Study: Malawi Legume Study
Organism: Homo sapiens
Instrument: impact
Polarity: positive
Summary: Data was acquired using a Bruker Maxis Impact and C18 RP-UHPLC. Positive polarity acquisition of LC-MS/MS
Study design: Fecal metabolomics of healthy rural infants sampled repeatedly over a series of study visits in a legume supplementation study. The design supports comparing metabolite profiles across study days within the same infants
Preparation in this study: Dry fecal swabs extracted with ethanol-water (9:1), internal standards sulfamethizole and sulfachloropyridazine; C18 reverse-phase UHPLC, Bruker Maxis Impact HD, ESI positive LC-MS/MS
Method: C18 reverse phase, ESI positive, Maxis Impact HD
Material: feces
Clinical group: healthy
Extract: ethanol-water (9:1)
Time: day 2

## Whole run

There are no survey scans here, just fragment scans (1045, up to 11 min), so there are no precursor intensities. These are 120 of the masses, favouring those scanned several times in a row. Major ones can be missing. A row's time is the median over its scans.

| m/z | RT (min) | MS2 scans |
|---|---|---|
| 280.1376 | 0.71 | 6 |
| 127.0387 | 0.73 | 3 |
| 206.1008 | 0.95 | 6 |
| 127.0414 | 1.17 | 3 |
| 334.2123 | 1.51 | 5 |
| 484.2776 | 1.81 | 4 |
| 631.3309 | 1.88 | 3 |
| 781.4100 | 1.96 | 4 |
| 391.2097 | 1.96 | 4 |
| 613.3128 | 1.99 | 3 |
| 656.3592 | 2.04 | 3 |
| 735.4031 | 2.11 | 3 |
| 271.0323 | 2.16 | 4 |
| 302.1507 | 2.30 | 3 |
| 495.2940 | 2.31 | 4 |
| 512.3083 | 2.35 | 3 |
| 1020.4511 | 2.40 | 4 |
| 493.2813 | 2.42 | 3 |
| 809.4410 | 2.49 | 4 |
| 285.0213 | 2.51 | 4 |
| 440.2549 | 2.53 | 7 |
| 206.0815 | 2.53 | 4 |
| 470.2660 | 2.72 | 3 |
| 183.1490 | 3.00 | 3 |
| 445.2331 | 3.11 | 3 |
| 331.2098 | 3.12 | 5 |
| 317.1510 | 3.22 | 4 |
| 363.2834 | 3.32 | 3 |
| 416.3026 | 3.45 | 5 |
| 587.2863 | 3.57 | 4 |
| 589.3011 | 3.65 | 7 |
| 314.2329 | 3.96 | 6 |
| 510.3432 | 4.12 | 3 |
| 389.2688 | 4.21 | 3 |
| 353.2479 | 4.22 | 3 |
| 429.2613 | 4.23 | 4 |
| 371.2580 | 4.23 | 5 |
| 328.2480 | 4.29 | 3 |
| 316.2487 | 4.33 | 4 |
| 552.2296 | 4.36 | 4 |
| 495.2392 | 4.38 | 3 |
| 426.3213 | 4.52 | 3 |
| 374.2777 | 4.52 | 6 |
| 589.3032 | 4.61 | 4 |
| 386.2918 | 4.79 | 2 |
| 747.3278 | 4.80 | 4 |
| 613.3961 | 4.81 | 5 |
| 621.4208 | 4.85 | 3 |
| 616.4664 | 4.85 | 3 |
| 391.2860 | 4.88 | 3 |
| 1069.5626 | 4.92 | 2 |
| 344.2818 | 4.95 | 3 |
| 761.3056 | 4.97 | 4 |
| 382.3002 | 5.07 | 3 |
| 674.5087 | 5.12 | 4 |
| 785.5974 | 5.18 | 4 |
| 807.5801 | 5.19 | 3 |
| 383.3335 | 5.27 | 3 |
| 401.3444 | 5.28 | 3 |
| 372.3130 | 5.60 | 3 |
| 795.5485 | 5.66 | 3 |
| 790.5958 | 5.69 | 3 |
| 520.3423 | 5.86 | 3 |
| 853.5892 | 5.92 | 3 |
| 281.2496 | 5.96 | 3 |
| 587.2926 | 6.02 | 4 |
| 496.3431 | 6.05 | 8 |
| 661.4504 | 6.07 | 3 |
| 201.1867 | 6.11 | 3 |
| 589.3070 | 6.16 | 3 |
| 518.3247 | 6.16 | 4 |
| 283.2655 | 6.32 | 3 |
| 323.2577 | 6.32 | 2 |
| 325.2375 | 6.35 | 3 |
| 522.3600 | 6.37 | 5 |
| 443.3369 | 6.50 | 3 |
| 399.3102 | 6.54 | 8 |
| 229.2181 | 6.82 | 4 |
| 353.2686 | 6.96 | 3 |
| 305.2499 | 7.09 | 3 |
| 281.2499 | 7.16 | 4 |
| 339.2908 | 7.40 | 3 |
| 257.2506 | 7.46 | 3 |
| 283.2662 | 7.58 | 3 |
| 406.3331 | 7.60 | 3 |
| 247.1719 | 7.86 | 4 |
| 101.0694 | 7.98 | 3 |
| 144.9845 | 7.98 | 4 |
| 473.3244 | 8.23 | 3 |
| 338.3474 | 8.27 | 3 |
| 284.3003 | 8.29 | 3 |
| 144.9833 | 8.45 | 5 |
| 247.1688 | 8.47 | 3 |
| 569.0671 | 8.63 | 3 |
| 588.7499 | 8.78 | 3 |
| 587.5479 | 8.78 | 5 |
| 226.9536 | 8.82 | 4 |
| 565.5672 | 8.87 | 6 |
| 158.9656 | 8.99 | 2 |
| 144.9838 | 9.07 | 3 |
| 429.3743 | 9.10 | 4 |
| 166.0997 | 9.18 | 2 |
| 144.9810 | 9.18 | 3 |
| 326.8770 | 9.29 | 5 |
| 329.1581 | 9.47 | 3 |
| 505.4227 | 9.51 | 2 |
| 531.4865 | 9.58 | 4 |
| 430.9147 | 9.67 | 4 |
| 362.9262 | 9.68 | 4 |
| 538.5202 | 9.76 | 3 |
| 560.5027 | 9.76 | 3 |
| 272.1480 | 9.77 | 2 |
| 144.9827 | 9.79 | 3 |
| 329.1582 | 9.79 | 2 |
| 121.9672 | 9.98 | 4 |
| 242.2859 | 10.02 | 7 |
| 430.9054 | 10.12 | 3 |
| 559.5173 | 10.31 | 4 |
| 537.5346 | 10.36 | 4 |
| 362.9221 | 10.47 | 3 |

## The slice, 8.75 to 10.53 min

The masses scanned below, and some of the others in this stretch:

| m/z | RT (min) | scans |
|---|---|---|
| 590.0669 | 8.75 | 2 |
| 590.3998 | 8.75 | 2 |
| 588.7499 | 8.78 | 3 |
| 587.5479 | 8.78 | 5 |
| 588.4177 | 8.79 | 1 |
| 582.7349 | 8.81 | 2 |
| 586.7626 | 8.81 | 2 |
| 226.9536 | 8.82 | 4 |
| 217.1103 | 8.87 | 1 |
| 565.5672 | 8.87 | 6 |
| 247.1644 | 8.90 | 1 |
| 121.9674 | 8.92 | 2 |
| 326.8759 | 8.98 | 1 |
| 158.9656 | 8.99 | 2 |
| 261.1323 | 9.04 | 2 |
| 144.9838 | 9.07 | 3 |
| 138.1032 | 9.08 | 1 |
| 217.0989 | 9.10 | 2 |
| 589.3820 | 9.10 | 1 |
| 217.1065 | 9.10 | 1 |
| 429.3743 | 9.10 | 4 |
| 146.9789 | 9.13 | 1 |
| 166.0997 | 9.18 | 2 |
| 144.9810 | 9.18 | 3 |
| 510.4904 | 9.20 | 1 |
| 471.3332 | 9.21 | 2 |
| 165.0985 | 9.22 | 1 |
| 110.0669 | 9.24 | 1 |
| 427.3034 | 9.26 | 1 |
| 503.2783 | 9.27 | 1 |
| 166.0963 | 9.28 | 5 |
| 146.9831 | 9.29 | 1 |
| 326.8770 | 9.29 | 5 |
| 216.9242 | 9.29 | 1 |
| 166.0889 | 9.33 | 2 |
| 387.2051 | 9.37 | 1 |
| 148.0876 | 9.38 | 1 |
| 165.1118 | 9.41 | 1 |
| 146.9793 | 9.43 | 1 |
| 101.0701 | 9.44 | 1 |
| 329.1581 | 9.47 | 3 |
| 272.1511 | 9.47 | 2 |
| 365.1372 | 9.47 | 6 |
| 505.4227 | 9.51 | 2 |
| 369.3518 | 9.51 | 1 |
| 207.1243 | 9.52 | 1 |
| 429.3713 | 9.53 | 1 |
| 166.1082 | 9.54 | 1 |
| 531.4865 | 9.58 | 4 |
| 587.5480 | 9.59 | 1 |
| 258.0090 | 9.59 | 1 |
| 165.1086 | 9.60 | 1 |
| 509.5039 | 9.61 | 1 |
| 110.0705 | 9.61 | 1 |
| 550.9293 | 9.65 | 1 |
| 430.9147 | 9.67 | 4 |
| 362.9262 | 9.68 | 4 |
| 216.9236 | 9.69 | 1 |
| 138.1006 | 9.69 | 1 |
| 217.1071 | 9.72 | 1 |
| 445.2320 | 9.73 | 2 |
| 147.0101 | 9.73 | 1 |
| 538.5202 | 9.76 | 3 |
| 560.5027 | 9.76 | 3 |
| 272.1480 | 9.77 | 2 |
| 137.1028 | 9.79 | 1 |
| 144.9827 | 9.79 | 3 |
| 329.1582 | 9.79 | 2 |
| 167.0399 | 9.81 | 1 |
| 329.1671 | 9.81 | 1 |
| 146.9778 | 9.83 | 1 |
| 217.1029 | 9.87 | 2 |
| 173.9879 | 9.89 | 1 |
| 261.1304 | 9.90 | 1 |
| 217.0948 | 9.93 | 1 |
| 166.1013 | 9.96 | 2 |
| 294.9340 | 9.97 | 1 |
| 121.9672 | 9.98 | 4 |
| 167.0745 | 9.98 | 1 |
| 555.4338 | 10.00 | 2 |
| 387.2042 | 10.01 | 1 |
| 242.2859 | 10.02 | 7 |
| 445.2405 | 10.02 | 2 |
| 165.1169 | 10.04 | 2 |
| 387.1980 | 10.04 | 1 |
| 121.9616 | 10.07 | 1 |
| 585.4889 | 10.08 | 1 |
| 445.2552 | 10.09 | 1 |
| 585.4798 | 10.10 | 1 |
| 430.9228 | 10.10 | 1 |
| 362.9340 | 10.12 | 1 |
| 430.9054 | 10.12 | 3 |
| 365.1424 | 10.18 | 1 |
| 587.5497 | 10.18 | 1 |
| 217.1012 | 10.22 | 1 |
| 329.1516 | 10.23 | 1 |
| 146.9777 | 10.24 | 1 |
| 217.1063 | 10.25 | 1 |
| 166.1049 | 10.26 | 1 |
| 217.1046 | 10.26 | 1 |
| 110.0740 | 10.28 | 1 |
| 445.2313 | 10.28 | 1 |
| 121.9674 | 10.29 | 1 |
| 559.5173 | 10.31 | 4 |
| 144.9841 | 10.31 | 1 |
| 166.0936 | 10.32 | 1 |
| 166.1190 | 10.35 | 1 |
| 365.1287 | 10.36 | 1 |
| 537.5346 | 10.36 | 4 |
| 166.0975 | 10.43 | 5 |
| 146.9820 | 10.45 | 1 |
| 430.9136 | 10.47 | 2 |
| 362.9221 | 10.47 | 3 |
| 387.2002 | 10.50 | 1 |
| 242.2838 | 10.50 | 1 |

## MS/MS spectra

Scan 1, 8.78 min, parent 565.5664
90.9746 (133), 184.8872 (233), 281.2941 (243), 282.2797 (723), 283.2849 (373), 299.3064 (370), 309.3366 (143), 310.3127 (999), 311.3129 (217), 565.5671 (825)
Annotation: Tentative composition C36H73N2O2+. (p = 0.58).
Structure candidates for C36H72N2O2 [M+H]+, most likely first:
- N-[2-(hexadecanoylamino)ethyl]octadecanamide, CCCCCCCCCCCCCCCCCC(=O)NCCNC(=O)CCCCCCCCCCCCCCC (39%)
- N-[4-(hexadecanoylamino)butyl]hexadecanamide, CCCCCCCCCCCCCCCC(=O)NCCCCNC(=O)CCCCCCCCCCCCCCC (4%)
- none of these (57%)
Fragment ions:
- m/z 281.2941 C18H37N2+
- m/z 282.2797 C18H36NO+
- m/z 299.3064 C18H39N2O+
- m/z 310.3127 C20H40NO+
- m/z 565.5671 C36H73N2O2+ (precursor)

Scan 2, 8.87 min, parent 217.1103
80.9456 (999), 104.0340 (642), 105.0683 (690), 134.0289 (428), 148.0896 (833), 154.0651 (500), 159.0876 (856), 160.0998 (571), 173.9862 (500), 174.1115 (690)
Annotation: Likely inorganic or metal-containing ion. This scan alone may not settle the call. (p = 0.67)

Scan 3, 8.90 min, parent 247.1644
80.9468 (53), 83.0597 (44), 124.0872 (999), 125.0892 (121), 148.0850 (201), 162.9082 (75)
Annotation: The ion at 124.0872 would be the monomer if this is a proton-bound dimer. Tentative formulas, best first: C11H23N2O4+, score 0.28. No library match.

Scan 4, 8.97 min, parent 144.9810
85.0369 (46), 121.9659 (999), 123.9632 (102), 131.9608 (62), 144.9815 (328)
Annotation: Likely inorganic or metal-containing ion. (p = 0.80)

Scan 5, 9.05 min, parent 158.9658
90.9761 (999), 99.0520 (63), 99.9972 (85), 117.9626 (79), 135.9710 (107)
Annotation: Likely salt cluster ion. (p = 0.80)

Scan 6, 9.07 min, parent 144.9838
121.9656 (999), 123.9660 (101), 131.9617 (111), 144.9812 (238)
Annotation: Tentative composition C5H2N2NaS+. This scan alone may not settle the call. Much of the strong signal is not assigned to this ion.

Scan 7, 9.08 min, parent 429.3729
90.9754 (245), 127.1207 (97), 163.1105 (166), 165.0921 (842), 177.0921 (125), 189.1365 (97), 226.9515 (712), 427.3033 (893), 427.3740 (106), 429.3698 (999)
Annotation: Tentative composition C29H49O2+.

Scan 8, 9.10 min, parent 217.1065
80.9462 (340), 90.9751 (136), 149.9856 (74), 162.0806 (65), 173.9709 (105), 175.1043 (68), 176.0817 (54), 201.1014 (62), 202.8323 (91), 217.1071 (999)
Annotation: Likely inorganic or metal-containing ion. This scan alone may not settle the call. (p = 0.63)

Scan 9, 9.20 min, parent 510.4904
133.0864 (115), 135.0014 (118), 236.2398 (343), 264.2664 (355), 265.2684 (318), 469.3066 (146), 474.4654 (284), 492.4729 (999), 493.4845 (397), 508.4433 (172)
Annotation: Tentative composition C32H64NO3+. This scan alone may not settle the call.

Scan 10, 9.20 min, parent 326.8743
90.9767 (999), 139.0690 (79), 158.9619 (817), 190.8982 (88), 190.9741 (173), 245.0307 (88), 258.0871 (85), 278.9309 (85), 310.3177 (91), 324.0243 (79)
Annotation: Likely salt cluster ion: C2H6O6Cl2Na4K+. This scan alone may not settle the call. (p = 0.93)

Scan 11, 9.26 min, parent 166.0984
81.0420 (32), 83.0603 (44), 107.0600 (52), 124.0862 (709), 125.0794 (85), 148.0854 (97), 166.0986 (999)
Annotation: Ion C8H12N3O+, likely [M+H]+ of C8H11N3O; structure open. This scan alone may not settle the call. (p = 0.89).
Fragment ions:
- m/z 83.0603 C4H7N2+ (loss of C4H5NO)
- m/z 107.0600 C6H7N2+ (loss of C2H5NO)
- m/z 124.0862 C6H10N3+ (loss of C2H2O)
- m/z 166.0986 C8H12N3O+ (precursor)

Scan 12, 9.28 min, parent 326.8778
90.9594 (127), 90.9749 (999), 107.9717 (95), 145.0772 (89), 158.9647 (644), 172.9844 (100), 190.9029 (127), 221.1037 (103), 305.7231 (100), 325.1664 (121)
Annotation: Likely salt cluster ion: C2H4O4Cl2F3Na3K+. This scan alone may not settle the call. (p = 0.93)

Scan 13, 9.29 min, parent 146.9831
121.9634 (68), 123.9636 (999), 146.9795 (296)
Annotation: Likely inorganic or metal-containing ion. (p = 0.80)

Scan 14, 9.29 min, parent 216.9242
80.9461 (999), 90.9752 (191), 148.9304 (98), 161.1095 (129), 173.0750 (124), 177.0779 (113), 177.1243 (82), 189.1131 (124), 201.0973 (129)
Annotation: Likely salt cluster ion: C2O2ClF3Na3+. This scan alone may not settle the call. (p = 0.95)

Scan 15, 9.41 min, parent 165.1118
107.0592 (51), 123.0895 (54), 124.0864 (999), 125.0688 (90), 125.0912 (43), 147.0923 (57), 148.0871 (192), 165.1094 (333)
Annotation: Tentative composition C8H13N4+. (p = 0.89).
Fragment ions:
- m/z 107.0592 C6H7N2+ (loss of C2H6N2)
- m/z 124.0864 C6H10N3+ (loss of C2H3N)
- m/z 148.0871 C8H10N3+ (loss of NH3)

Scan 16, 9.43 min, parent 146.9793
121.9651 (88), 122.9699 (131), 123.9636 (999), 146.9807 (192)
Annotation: Likely inorganic or metal-containing ion. (p = 0.80)

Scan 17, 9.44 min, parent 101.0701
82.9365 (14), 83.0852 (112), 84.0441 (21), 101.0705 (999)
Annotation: The ion is C4H9N2O+. This scan alone may not settle the call.

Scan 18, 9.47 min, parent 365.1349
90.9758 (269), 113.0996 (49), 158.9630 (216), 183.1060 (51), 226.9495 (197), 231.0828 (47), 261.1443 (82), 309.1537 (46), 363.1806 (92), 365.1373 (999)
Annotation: Tentative composition C20H22NaO5+. This scan alone may not settle the call.

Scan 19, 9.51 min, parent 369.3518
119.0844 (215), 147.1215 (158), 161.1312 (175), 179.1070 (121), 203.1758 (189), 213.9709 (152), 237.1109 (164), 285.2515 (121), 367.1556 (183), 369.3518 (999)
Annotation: The ion is C27H45+. This scan alone may not settle the call.

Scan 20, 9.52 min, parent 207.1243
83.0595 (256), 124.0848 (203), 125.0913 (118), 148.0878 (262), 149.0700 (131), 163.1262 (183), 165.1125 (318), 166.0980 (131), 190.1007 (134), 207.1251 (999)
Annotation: The ion is C10H15N4O+.

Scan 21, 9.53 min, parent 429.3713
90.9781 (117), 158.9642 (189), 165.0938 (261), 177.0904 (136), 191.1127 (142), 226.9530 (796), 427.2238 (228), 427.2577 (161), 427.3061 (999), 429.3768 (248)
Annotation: The ion is C29H49O2+. This scan alone may not settle the call. Much of the strong signal is not assigned to this ion.

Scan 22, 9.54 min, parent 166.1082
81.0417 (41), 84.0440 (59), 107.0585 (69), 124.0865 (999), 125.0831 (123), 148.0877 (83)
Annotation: Formula: undetermined. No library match.

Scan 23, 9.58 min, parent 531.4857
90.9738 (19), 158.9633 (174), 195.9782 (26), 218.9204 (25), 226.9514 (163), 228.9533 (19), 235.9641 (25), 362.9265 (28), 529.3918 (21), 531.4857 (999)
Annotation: The ion is C32H64N2NaO2+. Another ion of the same compound would help confirm this.

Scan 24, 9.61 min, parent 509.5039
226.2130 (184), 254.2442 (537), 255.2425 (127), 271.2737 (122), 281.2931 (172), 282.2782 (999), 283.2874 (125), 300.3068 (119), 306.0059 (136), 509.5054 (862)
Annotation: [M+H]+ of C32H64N2O2; a weak lead is N-[2-(tetradecanoylamino)ethyl]hexadecanamide, CCCCCCCCCCCCCCCC(=O)NCCNC(=O)CCCCCCCCCCCCC or something close to it. This scan alone may not settle the call. (p = 0.68).
Fragment ions:
- m/z 255.2425 C15H31N2O+
- m/z 271.2737 C16H35N2O+
- m/z 281.2931 C18H37N2+
- m/z 282.2782 C18H36NO+
- m/z 509.5054 C32H65N2O2+ (precursor)

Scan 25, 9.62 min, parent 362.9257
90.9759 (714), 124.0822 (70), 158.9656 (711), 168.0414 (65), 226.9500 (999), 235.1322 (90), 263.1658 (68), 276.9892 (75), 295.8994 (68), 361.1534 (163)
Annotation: Likely salt cluster ion. (p = 0.80)

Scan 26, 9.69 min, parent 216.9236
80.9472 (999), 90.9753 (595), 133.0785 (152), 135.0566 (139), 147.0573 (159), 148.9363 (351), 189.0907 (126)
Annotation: Likely salt cluster ion: C2O2ClF3Na3+. (p = 0.97)

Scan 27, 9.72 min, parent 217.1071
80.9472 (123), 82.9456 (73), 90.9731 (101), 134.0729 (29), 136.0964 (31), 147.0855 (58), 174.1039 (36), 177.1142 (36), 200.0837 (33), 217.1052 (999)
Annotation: Likely inorganic or metal-containing ion. This scan alone may not settle the call. (p = 0.67)

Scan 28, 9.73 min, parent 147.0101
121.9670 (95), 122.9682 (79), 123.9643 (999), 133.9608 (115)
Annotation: Likely inorganic or metal-containing ion. (p = 0.80)

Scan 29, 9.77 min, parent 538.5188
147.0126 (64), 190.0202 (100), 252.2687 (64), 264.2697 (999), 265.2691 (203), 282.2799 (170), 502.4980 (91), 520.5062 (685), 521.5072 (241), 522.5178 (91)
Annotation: ceramide; Cer 18:1;O2/16:0; C34H67NO3; [M+H]+.
Fragment ions:
- m/z 252.2687 C17H34N+
- m/z 264.2697 C18H34N+
- m/z 282.2799 C18H36NO+
- m/z 502.4980 C34H64NO+ (loss of 2 H2O)
- m/z 520.5062 C34H66NO2+ (loss of H2O)

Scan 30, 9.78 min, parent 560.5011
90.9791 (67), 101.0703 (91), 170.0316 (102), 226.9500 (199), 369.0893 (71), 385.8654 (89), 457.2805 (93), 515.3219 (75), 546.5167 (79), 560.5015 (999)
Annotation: Comes out with scan 29, and the two masses fit one molecule, C34H67NO3, as [M+H]+ there and [M+Na]+ here. From this scan alone: Tentative composition C36H66NO3+. This scan alone may not settle the call.

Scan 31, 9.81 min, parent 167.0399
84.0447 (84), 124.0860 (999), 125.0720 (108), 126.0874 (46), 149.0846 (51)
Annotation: Formula: undetermined. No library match.

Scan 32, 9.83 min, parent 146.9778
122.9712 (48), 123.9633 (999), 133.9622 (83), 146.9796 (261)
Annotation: Likely inorganic or metal-containing ion. (p = 0.80)

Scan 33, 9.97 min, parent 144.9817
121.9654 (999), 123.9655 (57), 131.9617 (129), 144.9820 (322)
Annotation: Likely inorganic or metal-containing ion. (p = 0.80)

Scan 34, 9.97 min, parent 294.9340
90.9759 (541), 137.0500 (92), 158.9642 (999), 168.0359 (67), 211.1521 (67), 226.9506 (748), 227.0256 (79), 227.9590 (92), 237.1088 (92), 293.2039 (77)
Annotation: Likely inorganic or metal-containing ion. This scan alone may not settle the call. (p = 0.76)

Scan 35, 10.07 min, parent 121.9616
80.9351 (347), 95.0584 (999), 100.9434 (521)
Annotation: Likely inorganic or metal-containing ion. This scan alone may not settle the call. (p = 0.60)

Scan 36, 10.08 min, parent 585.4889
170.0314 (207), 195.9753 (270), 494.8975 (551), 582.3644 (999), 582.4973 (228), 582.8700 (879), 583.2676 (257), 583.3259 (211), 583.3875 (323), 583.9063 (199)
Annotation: Tentative composition C36H66NaO4+. This scan alone may not settle the call. Much of the strong signal is not assigned to this ion.

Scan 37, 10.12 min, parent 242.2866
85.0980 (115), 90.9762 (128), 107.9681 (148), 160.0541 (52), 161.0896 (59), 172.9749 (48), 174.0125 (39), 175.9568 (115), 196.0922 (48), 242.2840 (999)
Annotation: Tentative composition C16H36N+. This scan alone may not settle the call.

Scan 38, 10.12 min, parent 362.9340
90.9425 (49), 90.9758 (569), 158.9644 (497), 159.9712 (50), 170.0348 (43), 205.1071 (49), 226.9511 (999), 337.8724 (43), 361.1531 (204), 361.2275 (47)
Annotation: Likely salt cluster ion: C2H9O10SNa6+. (p = 0.97)

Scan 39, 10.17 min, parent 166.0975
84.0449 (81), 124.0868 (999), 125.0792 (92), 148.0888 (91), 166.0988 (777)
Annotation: Ion C8H12N3O+, likely [M+H]+ of C8H11N3O; structure open. This scan alone may not settle the call. (p = 0.79).
Structure candidates for C8H11N3O [M+H]+, most likely first:
- N-(2,5-dimethylpyrimidin-4-yl)acetamide, CC(=O)Nc1nc(C)ncc1C (in silico) (7%)
- CC(=O)Nc1cnc(C)nc1C (in silico) (3%)
- CC(=O)Nc1nc(C)cnc1C (in silico) (3%)
- none of these (87%)
Fragment ions:
- m/z 84.0449 C4H6NO+ (loss of C4H6N2)
- m/z 124.0868 C6H10N3+ (loss of C2H2O)
- m/z 166.0988 C8H12N3O+ (precursor)

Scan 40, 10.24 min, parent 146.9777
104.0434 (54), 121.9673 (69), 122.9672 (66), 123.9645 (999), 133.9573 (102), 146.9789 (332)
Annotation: Likely inorganic or metal-containing ion. (p = 0.80)

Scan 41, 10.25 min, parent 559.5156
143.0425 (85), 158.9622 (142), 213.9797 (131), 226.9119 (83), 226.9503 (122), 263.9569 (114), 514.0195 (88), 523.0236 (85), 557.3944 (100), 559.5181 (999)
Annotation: Tentative composition C34H68N2NaO2+. Another ion of the same compound would help confirm this.

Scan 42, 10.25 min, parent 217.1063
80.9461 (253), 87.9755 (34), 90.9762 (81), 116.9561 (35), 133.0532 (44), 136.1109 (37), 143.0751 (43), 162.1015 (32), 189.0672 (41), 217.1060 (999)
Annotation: Likely inorganic or metal-containing ion. This scan alone may not settle the call. (p = 0.69)

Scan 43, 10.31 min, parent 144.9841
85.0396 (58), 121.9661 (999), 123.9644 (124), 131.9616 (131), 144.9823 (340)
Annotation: Tentative composition C5H2N2NaS+. This scan alone may not settle the call. Much of the strong signal is not assigned to this ion.

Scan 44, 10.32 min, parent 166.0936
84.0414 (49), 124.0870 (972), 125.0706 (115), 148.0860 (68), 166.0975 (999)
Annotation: Tentative composition C10H13O2+. The selected precursor is its M+1 isotope peak.

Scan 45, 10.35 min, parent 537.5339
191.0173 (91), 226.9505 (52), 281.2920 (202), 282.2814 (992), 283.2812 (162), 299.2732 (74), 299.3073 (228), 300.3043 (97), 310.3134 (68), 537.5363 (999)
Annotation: [M+H]+ of C34H68N2O2; a weak lead is N-[2-(hexadecanoylamino)ethyl]hexadecanamide, CCCCCCCCCCCCCCCC(=O)NCCNC(=O)CCCCCCCCCCCCCCC or something close to it. This scan alone may not settle the call. (p = 0.70).
Fragment ions:
- m/z 282.2814 C18H36NO+
- m/z 299.3073 C18H39N2O+
- m/z 537.5363 C34H69N2O2+ (precursor)

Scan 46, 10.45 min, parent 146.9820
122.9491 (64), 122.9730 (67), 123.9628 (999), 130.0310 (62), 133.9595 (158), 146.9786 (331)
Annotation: Likely inorganic or metal-containing ion. (p = 0.80)

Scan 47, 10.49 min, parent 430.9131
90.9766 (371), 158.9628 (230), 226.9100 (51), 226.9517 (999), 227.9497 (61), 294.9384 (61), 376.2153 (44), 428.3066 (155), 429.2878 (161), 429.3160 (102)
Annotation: Likely salt cluster ion. (p = 0.80)

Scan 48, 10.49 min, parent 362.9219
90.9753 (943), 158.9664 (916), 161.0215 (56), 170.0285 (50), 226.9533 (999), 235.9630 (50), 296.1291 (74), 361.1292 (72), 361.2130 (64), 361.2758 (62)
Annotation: Likely inorganic or metal-containing ion. (p = 0.80)

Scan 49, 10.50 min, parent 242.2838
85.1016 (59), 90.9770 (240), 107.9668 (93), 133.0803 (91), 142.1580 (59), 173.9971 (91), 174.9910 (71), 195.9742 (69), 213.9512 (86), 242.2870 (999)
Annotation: Low-mass fragments fit 142.1580 C9H20N+, 85.1016 C6H13+. Formula: undetermined. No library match.

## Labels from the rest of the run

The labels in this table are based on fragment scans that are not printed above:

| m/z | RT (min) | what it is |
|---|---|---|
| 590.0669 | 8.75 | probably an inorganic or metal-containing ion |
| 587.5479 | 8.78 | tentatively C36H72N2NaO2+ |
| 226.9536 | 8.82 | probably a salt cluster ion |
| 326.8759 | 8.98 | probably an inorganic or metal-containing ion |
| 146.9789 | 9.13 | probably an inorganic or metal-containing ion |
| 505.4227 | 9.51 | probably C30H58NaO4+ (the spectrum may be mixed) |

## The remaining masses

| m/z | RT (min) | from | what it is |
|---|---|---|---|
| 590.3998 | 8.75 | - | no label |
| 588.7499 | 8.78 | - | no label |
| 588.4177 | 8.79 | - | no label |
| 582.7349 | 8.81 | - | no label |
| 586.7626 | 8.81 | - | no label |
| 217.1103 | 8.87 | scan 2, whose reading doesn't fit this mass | no label |
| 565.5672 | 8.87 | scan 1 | tentatively C36H73N2O2+ |
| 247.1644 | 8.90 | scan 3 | no label |
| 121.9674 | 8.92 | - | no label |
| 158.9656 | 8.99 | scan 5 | probably a salt cluster ion |
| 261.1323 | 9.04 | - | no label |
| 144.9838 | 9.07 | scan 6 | tentatively C5H2N2NaS+ (the spectrum may be mixed) |
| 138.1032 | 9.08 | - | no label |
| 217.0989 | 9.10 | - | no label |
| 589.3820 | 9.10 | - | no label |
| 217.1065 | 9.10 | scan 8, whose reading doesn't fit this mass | no label |
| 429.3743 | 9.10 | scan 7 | tentatively C29H49O2+ |
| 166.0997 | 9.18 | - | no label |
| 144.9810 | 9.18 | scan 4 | probably an inorganic or metal-containing ion |
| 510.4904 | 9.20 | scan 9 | tentatively C32H64NO3+ |
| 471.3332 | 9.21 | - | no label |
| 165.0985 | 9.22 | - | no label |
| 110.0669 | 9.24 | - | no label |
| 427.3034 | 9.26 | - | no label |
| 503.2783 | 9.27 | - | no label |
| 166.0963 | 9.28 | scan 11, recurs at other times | probably C8H11N3O [M+H]+ (perhaps background, or a peak's tail) |
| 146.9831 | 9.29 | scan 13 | probably an inorganic or metal-containing ion |
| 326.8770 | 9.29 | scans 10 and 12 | probably a salt cluster ion |
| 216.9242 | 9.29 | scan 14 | probably a salt cluster ion |
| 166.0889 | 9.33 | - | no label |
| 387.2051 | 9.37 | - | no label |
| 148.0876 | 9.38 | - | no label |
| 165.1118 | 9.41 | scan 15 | tentatively C8H13N4+ |
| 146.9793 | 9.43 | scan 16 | probably an inorganic or metal-containing ion |
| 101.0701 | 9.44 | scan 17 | probably C4H9N2O+ |
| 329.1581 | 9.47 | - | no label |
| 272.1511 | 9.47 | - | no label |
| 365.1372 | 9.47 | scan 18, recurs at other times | tentatively C20H22NaO5+ (perhaps background, or a peak's tail) |
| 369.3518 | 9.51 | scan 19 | probably C27H45+ |
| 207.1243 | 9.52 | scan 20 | probably C10H15N4O+ |
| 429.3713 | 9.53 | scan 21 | probably C29H49O2+ (the spectrum may be mixed) |
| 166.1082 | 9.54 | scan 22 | no label |
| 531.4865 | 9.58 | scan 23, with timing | probably [M+Na]+ of the molecule that gives 509.5039 (C32H64N2O2), usually a lab contaminant |
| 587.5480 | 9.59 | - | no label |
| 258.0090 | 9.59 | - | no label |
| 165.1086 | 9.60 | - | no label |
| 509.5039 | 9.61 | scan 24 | tentatively N-[2-(tetradecanoylamino)ethyl]hexadecanamide or an isomer, C32H64N2O2 [M+H]+, usually a lab contaminant |
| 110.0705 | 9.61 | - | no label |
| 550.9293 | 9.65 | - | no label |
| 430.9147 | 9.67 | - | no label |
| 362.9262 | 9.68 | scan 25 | probably a salt cluster ion |
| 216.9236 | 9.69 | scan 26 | probably a salt cluster ion |
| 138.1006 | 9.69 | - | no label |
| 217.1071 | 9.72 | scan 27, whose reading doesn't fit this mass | no label |
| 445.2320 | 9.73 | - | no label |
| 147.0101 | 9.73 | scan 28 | probably an inorganic or metal-containing ion |
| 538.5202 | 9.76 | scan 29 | Cer 18:1;O2/16:0, C34H67NO3 [M+H]+ |
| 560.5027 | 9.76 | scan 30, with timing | tentatively C36H66NO3+, though it may just be [M+Na]+ of the molecule that gives 538.5202 (Cer 18:1;O2/16:0) |
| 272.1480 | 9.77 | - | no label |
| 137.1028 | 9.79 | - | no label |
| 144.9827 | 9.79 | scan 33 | probably an inorganic or metal-containing ion |
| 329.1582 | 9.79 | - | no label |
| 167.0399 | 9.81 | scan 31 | no label |
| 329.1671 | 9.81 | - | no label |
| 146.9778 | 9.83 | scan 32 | probably an inorganic or metal-containing ion |
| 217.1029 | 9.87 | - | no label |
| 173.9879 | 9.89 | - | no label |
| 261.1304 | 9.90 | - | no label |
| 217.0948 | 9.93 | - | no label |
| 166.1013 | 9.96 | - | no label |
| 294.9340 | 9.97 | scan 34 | probably an inorganic or metal-containing ion |
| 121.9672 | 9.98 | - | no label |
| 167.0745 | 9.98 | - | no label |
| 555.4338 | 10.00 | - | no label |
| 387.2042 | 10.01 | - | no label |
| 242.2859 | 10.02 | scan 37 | tentatively C16H36N+ |
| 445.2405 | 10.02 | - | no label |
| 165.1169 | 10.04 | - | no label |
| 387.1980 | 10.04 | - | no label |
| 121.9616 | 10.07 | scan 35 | probably an inorganic or metal-containing ion |
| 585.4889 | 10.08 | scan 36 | tentatively C36H66NaO4+ (the spectrum may be mixed) |
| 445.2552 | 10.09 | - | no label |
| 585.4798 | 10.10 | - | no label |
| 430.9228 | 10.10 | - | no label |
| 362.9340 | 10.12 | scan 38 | probably a salt cluster ion |
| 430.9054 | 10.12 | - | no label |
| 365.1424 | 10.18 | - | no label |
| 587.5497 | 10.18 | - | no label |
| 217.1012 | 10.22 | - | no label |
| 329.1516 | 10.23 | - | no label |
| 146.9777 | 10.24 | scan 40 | probably an inorganic or metal-containing ion |
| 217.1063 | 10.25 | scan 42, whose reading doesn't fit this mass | no label |
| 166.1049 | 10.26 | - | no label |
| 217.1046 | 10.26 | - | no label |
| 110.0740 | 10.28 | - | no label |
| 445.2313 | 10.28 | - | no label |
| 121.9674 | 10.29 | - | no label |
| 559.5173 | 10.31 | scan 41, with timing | probably [M+Na]+ of the molecule that gives 537.5346 (tentatively N-[2-(hexadecanoylamino)ethyl]hexadecanamide or an isomer), usually a lab contaminant |
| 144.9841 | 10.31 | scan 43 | tentatively C5H2N2NaS+ (the spectrum may be mixed) |
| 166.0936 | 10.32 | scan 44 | perhaps an isotope peak of C10H13O2+ |
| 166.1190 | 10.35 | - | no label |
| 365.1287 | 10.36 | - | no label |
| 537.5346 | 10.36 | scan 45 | tentatively N-[2-(hexadecanoylamino)ethyl]hexadecanamide or an isomer, C34H68N2O2 [M+H]+, usually a lab contaminant |
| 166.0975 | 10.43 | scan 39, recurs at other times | probably C8H11N3O [M+H]+ (perhaps background, or a peak's tail) |
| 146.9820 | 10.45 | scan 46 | probably an inorganic or metal-containing ion |
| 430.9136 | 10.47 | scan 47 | probably a salt cluster ion |
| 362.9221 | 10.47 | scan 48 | probably an inorganic or metal-containing ion |
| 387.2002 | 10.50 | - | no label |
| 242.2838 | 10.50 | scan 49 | no label |

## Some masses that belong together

- At 9.61 min, 2 masses probably come from one molecule, tentatively N-[2-(tetradecanoylamino)ethyl]hexadecanamide or an isomer (C32H64N2O2), usually a lab contaminant: 509.5039 [M+H]+ and 531.4865 [M+Na]+.
- At 10.36 min, 2 masses probably come from one molecule, tentatively N-[2-(hexadecanoylamino)ethyl]hexadecanamide or an isomer (C34H68N2O2), usually a lab contaminant: 537.5346 [M+H]+ and 559.5173 [M+Na]+.